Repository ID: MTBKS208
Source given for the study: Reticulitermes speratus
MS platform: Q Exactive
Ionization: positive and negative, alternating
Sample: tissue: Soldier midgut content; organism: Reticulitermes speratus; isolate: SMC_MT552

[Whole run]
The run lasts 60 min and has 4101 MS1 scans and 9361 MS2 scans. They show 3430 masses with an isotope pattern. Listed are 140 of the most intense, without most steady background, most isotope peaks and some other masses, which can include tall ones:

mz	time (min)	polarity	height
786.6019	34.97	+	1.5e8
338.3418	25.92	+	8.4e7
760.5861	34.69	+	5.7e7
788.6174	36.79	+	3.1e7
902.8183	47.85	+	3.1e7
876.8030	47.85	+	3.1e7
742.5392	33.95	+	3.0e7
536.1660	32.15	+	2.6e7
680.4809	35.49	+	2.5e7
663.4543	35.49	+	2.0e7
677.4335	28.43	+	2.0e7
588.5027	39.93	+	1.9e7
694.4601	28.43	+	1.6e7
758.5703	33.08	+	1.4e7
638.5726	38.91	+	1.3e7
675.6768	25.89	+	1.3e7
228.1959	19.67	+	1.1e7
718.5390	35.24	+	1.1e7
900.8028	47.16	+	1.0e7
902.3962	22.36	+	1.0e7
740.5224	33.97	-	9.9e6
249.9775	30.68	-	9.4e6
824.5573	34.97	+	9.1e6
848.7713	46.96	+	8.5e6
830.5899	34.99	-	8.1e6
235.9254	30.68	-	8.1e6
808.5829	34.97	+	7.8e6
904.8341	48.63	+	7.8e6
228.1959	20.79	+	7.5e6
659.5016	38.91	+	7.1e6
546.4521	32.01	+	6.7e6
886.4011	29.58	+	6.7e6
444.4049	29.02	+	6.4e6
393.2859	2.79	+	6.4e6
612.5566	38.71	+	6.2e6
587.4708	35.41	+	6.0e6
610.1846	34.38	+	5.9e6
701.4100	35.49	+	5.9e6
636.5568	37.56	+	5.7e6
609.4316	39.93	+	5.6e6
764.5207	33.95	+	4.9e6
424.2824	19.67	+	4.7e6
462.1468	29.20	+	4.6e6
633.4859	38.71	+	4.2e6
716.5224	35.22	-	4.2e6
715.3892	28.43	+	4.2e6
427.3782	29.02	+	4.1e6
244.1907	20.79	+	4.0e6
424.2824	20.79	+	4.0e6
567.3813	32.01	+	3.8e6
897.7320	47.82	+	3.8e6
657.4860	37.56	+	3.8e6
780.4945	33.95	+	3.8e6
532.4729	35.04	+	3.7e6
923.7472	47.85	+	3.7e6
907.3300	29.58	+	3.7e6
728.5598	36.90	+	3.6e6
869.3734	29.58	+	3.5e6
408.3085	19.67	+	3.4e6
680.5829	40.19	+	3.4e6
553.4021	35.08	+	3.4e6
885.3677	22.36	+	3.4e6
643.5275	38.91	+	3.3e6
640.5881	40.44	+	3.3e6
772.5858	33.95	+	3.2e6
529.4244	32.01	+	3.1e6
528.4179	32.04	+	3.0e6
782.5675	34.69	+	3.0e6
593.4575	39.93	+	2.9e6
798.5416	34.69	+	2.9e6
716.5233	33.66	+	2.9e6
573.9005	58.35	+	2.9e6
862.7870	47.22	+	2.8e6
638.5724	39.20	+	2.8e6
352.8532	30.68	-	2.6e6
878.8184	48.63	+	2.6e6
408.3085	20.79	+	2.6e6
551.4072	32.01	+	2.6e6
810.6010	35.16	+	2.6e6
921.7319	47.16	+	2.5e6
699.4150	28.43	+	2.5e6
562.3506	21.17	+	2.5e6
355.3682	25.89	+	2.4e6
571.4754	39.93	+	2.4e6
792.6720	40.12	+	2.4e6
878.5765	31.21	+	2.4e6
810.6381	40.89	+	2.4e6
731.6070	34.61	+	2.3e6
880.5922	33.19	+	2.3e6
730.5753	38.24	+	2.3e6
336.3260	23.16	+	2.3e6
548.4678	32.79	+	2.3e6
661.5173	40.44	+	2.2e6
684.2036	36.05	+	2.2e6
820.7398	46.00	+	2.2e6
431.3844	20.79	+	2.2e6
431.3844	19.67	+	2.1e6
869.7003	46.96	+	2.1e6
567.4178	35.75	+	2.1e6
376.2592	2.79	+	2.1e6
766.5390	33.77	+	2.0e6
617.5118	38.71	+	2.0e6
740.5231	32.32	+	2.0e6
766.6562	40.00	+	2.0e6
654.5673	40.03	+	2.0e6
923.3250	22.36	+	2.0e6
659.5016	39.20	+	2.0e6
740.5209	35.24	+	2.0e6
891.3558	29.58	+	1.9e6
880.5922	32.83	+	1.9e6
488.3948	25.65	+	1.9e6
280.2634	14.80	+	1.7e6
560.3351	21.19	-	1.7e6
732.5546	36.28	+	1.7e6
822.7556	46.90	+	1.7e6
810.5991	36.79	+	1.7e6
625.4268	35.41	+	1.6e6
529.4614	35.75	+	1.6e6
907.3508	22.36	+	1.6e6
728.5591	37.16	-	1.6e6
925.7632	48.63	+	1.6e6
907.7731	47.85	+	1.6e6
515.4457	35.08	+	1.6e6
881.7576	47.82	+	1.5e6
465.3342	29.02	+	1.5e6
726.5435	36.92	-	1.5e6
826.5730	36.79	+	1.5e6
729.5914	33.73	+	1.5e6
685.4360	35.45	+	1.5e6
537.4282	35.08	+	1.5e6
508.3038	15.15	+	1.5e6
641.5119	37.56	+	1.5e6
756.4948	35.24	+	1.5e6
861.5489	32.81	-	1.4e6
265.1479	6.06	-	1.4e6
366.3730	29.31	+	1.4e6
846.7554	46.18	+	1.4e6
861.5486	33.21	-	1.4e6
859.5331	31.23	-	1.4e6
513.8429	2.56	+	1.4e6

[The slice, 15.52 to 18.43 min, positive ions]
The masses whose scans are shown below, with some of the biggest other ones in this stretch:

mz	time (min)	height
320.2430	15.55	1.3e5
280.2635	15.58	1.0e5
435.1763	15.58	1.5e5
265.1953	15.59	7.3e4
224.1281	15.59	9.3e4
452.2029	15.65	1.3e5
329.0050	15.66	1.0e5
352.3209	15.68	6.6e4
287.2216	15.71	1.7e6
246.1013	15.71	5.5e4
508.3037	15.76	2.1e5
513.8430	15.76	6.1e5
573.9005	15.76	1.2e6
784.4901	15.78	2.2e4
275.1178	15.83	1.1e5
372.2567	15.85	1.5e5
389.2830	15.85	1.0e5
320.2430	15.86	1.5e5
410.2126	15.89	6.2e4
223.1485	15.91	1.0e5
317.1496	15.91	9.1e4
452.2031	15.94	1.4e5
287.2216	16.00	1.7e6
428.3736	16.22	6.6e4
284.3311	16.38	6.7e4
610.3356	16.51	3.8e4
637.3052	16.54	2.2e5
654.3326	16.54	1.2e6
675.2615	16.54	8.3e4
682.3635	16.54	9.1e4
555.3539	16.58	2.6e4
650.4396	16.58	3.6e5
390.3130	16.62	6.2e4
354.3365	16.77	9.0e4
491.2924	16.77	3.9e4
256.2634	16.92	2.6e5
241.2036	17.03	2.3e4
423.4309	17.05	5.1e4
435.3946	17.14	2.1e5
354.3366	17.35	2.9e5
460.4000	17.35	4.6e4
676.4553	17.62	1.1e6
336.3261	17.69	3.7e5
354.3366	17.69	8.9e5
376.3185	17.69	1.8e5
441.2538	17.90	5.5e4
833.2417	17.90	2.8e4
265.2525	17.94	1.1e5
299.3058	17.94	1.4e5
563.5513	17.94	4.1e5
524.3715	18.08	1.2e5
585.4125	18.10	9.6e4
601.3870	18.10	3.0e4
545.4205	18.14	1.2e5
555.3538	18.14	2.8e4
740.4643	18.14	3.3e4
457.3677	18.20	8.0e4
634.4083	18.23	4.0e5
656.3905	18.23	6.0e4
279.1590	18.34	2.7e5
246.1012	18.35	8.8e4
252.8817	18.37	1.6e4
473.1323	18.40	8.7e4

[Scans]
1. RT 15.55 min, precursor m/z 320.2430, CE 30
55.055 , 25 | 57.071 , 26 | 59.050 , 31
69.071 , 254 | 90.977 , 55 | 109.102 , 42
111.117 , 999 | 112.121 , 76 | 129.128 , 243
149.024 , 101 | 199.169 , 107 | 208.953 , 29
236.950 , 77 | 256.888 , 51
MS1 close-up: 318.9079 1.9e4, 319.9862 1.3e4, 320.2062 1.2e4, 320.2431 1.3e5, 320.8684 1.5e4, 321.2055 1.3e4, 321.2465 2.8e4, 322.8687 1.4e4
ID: Peaks explained: 111.117 C8H15+, 69.071 C5H9+. Ion C16H34NO5+, likely [M+NH4]+ of C16H30O5; structure open.

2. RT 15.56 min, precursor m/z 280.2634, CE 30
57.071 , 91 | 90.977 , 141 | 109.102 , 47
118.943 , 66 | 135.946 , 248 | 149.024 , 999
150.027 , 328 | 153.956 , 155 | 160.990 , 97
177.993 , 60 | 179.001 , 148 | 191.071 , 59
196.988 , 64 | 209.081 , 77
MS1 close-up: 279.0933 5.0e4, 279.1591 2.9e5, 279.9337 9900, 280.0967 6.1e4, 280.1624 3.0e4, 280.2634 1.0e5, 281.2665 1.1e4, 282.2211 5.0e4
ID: Best ion formula, uncertain: C18H34NO+. The call may need more than this one scan. Much of the strong signal is not assigned to this ion.

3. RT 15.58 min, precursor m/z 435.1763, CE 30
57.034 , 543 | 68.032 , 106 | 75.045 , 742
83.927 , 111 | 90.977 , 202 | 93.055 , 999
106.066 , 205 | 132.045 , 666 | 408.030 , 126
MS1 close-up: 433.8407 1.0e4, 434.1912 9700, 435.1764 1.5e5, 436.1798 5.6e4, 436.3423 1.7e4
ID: Best ion formula, uncertain: C21H27N2O8+.
Ranked candidates for C21H26N2O8 [M+H]+: O=C(Nc1ccc(Cc2ccc(NC(=O)OCC(O)CO)cc2)cc1)OCC(O)CO (in silico) (18%) | other (82%)

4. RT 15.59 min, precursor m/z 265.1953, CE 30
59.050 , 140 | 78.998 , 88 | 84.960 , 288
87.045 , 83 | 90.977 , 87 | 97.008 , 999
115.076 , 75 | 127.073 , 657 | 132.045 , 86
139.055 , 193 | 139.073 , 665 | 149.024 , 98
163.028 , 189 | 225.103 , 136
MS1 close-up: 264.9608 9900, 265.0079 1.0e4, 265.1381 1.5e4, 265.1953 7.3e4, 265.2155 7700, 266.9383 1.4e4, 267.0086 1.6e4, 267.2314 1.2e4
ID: No confident formula. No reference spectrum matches.

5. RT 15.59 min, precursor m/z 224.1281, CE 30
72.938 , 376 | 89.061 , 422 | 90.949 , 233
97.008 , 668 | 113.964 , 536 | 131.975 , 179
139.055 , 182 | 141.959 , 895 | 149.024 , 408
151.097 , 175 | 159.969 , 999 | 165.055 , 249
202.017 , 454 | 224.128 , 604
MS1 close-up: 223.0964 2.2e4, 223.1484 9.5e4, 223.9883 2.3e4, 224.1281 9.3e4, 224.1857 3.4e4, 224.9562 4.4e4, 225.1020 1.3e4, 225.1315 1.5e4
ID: Mass differences fit C3H9N to 165.055. Best ion formula, uncertain: C12H18NO3+. The call may need more than this one scan. Much of the strong signal is not assigned to this ion.

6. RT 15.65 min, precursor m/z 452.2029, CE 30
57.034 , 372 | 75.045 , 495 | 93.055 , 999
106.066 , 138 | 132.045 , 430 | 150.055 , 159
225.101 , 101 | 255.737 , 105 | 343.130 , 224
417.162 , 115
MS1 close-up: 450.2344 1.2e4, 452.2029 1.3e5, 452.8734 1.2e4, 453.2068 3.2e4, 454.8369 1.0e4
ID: Ion C21H30N3O8+, likely [M+NH4]+ of C21H26N2O8; structure open. Likely class: Benzene and substituted derivatives.
Ranked candidates for C21H26N2O8 [M+NH4]+: O=C(Nc1ccc(Cc2ccc(NC(=O)OCC(O)CO)cc2)cc1)OCC(O)CO (in silico) (21%) | O=C(Nc1ccc(Cc2ccc(NC(=O)OC(CO)CO)cc2)cc1)OC(CO)CO (6%) | other (73%)

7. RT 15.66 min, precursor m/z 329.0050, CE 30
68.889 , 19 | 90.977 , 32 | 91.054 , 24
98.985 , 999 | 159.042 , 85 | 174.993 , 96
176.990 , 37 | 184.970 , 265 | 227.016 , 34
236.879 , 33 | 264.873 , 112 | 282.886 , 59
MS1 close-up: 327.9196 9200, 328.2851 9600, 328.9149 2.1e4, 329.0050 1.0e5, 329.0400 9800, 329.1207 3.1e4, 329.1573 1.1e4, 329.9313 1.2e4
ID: Reads as inorganic or metal-containing ion. A better scan would help confirm this.

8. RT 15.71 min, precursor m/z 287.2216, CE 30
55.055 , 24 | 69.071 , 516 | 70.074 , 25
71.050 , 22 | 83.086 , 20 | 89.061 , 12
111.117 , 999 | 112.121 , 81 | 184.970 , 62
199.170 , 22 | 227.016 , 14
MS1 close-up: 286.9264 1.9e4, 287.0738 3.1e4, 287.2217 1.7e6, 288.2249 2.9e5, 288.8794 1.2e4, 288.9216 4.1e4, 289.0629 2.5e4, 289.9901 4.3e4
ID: Assigned product ions: 111.117 C8H15+, 71.050 C4H7O+, 69.071 C5H9+, 55.055 C4H7+. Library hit: 2,2,4-Trimethyl-1,3-pentadienol diisobutyrate; C16H30O4; [M+H]+; CC(C)C(=O)OCC(C)(C)C(OC(=O)C(C)C)C(C)C. (Organic acids and derivatives > Carboxylic acids and derivatives)

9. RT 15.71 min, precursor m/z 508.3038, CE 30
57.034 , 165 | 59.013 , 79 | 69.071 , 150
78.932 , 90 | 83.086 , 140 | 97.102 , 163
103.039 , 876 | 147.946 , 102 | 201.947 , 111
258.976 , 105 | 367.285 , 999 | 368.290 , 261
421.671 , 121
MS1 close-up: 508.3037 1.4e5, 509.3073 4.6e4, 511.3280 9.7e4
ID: The ion is C24H47NO8P+. Likely class: Glycerophospholipids.

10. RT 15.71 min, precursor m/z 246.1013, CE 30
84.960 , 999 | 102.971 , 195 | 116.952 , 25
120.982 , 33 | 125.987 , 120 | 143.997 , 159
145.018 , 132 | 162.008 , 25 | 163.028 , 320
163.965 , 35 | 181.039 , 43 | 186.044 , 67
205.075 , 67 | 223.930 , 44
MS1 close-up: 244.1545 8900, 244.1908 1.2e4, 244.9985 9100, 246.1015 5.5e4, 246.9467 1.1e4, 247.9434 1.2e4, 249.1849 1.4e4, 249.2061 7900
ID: Probably not a sample metabolite as such: calcium adduct ion, CaC9H20NO4+.

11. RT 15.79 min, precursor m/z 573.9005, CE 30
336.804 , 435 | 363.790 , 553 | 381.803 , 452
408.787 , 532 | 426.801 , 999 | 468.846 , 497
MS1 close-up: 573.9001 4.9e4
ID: Reads as inorganic or metal-containing ion.

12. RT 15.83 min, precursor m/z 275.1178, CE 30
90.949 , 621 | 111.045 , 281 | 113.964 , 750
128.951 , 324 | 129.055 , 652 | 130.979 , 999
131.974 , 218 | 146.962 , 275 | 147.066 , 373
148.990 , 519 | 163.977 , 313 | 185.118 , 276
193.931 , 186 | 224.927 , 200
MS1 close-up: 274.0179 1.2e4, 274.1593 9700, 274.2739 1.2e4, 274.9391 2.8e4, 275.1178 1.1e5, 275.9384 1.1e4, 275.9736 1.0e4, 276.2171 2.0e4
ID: Probably not a sample metabolite as such: iron adduct ion, FeC11H25NO3+.

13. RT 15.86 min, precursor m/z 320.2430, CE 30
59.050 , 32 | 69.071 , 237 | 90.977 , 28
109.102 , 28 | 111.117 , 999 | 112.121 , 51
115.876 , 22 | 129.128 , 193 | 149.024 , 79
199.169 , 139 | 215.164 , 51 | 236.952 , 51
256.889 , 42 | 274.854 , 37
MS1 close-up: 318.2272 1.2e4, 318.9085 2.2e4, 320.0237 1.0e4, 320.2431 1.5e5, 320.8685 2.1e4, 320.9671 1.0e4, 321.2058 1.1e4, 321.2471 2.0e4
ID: Ion C16H34NO5+, likely [M+NH4]+ of C16H30O5; structure open.

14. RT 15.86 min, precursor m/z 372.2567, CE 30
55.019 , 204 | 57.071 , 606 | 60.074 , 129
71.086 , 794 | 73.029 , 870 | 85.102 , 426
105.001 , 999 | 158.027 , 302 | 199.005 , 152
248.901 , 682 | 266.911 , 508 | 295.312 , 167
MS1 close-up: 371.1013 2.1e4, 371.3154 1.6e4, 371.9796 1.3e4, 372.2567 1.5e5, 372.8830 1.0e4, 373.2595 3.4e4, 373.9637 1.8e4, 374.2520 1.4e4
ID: No confident formula. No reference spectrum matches.

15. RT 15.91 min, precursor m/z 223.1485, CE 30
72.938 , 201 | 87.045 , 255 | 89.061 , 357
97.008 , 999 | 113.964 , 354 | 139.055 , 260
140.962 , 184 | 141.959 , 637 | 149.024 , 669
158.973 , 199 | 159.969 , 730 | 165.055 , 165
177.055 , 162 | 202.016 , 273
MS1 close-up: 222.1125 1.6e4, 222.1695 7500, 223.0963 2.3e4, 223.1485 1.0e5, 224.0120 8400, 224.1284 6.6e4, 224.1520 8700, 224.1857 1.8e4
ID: No confident formula. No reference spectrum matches.

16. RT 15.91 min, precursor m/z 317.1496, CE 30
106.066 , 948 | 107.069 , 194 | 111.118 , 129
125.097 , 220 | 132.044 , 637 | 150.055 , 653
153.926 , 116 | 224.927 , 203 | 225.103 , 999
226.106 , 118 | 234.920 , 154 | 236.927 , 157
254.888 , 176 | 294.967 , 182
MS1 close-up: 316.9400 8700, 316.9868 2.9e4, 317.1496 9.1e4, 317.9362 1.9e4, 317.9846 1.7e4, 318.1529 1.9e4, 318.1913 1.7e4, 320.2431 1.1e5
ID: Best ion formula, uncertain: C17H21N2O4+. A better scan would help confirm this.
Ranked candidates for C17H20N2O4 [M+H]+: Nc1ccc(Cc2ccc(NC(=O)OCC(O)CO)cc2)cc1 (in silico) (13%) | other (87%)

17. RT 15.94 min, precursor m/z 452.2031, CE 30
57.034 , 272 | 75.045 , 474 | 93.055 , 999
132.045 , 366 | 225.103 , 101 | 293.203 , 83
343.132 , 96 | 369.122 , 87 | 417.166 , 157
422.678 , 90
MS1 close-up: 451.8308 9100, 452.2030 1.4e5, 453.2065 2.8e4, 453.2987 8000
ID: Assigned product ions: 417.166 C21H25N2O7+, 225.103 C14H13N2O+, 132.045 C8H6NO+, 93.055 C3H9O3+, 75.045 C3H7O2+, 57.034 C3H5O+. Ion C21H30N3O8+, likely [M+NH4]+ of C21H26N2O8; structure open. Likely class: Benzene and substituted derivatives.
Ranked candidates for C21H26N2O8 [M+NH4]+: O=C(Nc1ccc(Cc2ccc(NC(=O)OCC(O)CO)cc2)cc1)OCC(O)CO (in silico) (21%) | O=C(Nc1ccc(Cc2ccc(NC(=O)OC(CO)CO)cc2)cc1)OC(CO)CO (6%) | other (73%)

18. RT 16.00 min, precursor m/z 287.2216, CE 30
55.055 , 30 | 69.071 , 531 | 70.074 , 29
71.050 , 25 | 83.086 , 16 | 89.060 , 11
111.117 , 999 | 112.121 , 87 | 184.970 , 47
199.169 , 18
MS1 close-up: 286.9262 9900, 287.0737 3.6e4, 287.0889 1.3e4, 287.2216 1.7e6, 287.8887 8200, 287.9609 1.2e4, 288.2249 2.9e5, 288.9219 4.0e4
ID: Neutral formula C16H30O4 ([M+H]+); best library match 2,2,4-Trimethyl-1,3-pentadienol diisobutyrate, SMILES CC(C)C(=O)OCC(C)(C)C(OC(=O)C(C)C)C(C)C. Compound class: Organic acids and derivatives > Carboxylic acids and derivatives.

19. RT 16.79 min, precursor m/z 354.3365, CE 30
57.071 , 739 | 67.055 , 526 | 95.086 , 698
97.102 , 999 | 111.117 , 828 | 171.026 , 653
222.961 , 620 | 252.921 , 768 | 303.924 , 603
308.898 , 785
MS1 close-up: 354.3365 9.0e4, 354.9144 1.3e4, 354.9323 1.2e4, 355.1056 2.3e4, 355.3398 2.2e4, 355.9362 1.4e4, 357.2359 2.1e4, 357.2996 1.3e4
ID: Assigned ions: 111.117 C8H15+, 97.102 C7H13+, 95.086 C7H11+, 67.055 C5H7+, 57.071 C4H9+. The ion is C22H44NO2+.

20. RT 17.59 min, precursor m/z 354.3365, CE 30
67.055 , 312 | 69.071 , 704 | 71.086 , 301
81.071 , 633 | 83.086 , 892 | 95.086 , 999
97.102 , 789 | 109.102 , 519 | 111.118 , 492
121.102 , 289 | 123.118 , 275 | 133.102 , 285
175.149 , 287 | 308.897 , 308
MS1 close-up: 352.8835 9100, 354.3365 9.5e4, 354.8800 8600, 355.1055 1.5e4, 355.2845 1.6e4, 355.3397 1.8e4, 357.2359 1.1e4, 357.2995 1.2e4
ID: The ion is C22H44NO2+.

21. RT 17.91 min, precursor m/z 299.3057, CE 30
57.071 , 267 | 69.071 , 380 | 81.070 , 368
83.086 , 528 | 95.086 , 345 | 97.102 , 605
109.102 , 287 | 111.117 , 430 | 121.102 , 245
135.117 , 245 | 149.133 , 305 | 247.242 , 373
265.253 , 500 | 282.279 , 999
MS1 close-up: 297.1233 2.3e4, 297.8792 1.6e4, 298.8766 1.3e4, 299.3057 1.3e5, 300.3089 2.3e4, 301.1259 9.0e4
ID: Mass differences fit NH3 to 282.279. Ion C18H39N2O+, likely [M+H]+ of C18H38N2O; structure open. Likely class: Fatty Acyls.

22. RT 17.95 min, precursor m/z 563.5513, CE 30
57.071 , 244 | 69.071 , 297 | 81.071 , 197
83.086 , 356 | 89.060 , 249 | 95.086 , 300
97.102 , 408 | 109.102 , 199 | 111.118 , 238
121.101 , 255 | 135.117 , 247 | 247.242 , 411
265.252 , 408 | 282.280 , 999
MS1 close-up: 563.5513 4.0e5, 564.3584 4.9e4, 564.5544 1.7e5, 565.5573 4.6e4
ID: The ion is C36H71N2O2+. A better scan would help confirm this.

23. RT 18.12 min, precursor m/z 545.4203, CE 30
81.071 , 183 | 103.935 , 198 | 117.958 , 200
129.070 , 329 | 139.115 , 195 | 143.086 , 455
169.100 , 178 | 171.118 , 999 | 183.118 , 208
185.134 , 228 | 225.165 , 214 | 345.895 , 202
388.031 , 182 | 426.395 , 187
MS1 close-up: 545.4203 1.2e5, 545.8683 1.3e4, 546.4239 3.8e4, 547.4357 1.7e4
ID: Fragment formulas: 171.118 C13H15+, 143.086 C11H11+. Best ion formula, uncertain: C34H57O5+.

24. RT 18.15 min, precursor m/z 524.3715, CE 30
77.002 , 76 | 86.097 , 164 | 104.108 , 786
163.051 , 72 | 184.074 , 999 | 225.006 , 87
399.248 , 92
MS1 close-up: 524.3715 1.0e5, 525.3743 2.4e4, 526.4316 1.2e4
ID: Fragments are those of a lysophosphatidylcholine. Mass fits LPC 18:0, C26H54NO7P, as [M+H]+. Branching and the place of the chain on the backbone are not determined.

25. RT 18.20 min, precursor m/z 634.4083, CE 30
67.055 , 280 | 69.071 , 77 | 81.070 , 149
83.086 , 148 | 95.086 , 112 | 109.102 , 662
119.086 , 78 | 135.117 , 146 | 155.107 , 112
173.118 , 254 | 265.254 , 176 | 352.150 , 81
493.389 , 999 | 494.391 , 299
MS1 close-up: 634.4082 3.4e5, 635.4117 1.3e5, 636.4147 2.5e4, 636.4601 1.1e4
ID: The ion is C32H61NO9P+. Likely class: Glycerophospholipids.

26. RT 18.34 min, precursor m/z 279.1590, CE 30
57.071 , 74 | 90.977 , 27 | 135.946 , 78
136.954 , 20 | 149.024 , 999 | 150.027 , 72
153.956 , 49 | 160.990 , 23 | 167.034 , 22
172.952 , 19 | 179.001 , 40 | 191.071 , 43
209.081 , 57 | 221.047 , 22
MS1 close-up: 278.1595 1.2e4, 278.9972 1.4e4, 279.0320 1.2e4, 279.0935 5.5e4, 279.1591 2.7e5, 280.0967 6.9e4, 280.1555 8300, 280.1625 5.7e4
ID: Ion C16H23O4+, likely [M+H]+ of C16H22O4; structure open. Likely class: Benzene and substituted derivatives. A better scan would help confirm this.

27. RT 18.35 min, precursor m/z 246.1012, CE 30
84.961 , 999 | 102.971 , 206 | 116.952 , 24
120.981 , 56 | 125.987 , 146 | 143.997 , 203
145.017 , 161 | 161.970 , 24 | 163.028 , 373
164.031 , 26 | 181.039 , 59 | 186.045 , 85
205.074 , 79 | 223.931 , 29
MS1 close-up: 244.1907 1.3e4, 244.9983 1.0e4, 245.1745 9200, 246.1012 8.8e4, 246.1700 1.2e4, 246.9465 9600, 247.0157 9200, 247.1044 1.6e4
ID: Probably not a sample metabolite as such: calcium adduct ion, CaC9H20NO4+.

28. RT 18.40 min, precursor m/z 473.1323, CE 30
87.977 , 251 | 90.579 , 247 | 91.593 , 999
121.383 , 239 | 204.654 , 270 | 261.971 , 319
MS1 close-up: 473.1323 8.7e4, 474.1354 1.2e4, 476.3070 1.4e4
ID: Best ion formula, uncertain: C21H26KN2O8+. This ion alone may not settle the call. Much of the strong signal is not assigned to this ion.

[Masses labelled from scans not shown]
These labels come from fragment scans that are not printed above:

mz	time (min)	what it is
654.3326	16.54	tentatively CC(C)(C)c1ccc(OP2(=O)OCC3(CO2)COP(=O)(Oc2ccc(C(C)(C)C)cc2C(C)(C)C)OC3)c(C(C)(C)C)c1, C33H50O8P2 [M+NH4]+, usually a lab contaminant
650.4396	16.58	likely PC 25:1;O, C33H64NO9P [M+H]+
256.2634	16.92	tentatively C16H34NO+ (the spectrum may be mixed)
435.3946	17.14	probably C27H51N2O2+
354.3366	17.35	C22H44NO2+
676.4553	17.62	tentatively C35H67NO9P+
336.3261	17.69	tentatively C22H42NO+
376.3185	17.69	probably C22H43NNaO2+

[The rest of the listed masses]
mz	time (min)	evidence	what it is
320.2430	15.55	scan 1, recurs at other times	probably C16H30O5 [M+NH4]+ (perhaps background, or a peak's tail)
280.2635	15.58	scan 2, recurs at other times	tentatively C18H34NO+ (the spectrum may be mixed) (perhaps background, or a peak's tail)
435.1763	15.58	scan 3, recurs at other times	tentatively C21H27N2O8+ (perhaps background, or a peak's tail)
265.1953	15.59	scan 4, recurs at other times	unknown (perhaps background, or a peak's tail)
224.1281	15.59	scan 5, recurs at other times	tentatively C12H18NO3+ (the spectrum may be mixed) (perhaps background, or a peak's tail)
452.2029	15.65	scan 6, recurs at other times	probably C21H26N2O8 [M+NH4]+ (perhaps background, or a peak's tail)
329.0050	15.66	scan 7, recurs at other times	probably an inorganic or metal-containing ion (perhaps background, or a peak's tail)
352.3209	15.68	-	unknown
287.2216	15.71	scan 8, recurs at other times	putatively 2,2,4-Trimethyl-1,3-pentadienol diisobutyrate, C16H30O4 [M+H]+, usually a lab contaminant (perhaps background, or a peak's tail)
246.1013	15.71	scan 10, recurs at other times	probably a calcium adduct ion (perhaps background, or a peak's tail)
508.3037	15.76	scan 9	C24H47NO8P+
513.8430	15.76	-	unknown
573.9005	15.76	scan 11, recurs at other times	probably an inorganic or metal-containing ion (perhaps background, or a peak's tail)
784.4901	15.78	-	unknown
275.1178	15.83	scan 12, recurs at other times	probably an iron adduct ion (perhaps background, or a peak's tail)
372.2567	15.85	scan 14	unknown
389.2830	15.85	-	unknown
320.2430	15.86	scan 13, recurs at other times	probably C16H30O5 [M+NH4]+ (perhaps background, or a peak's tail)
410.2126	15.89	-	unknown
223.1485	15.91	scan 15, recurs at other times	unknown (perhaps background, or a peak's tail)
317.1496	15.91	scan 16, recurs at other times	tentatively C17H21N2O4+ (perhaps background, or a peak's tail)
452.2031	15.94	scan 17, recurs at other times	probably C21H26N2O8 [M+NH4]+ (perhaps background, or a peak's tail)
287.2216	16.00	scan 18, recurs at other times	putatively 2,2,4-Trimethyl-1,3-pentadienol diisobutyrate, C16H30O4 [M+H]+, usually a lab contaminant (perhaps background, or a peak's tail)
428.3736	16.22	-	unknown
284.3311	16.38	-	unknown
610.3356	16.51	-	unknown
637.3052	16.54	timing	probably [M+H]+ of the molecule that gives 654.3326 (C33H50O8P2), usually a lab contaminant
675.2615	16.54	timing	probably [M+K]+ of the molecule that gives 654.3326 (C33H50O8P2), usually a lab contaminant
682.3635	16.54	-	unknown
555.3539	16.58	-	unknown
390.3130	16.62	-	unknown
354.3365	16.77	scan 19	C22H44NO2+
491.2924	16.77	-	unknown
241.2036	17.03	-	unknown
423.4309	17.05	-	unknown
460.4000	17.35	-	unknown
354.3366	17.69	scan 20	C22H44NO2+
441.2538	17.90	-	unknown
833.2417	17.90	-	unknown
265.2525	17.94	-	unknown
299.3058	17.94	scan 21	probably C18H38N2O [M+H]+
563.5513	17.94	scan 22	probably C36H71N2O2+
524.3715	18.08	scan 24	LPC 18:0, C26H54NO7P [M+H]+
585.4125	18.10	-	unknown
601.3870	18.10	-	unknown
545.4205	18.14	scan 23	tentatively C34H57O5+
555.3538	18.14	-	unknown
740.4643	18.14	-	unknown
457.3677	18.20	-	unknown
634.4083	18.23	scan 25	C32H61NO9P+
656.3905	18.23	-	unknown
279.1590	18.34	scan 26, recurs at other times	probably C16H22O4 [M+H]+ (perhaps background, or a peak's tail)
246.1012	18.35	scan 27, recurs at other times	probably a calcium adduct ion (perhaps background, or a peak's tail)
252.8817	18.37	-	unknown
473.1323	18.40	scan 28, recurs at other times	tentatively C21H26KN2O8+ (the spectrum may be mixed) (perhaps background, or a peak's tail)

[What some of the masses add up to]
- At 16.54 min, 3 masses probably come from one molecule, tentatively CC(C)(C)c1ccc(OP2(=O)OCC3(CO2)COP(=O)(Oc2ccc(C(C)(C)C)cc2C(C)(C)C)OC3)c(C(C)(C)C)c1 (C33H50O8P2), usually a lab contaminant: 654.3326 [M+NH4]+, 637.3052 [M+H]+ and 675.2615 [M+K]+.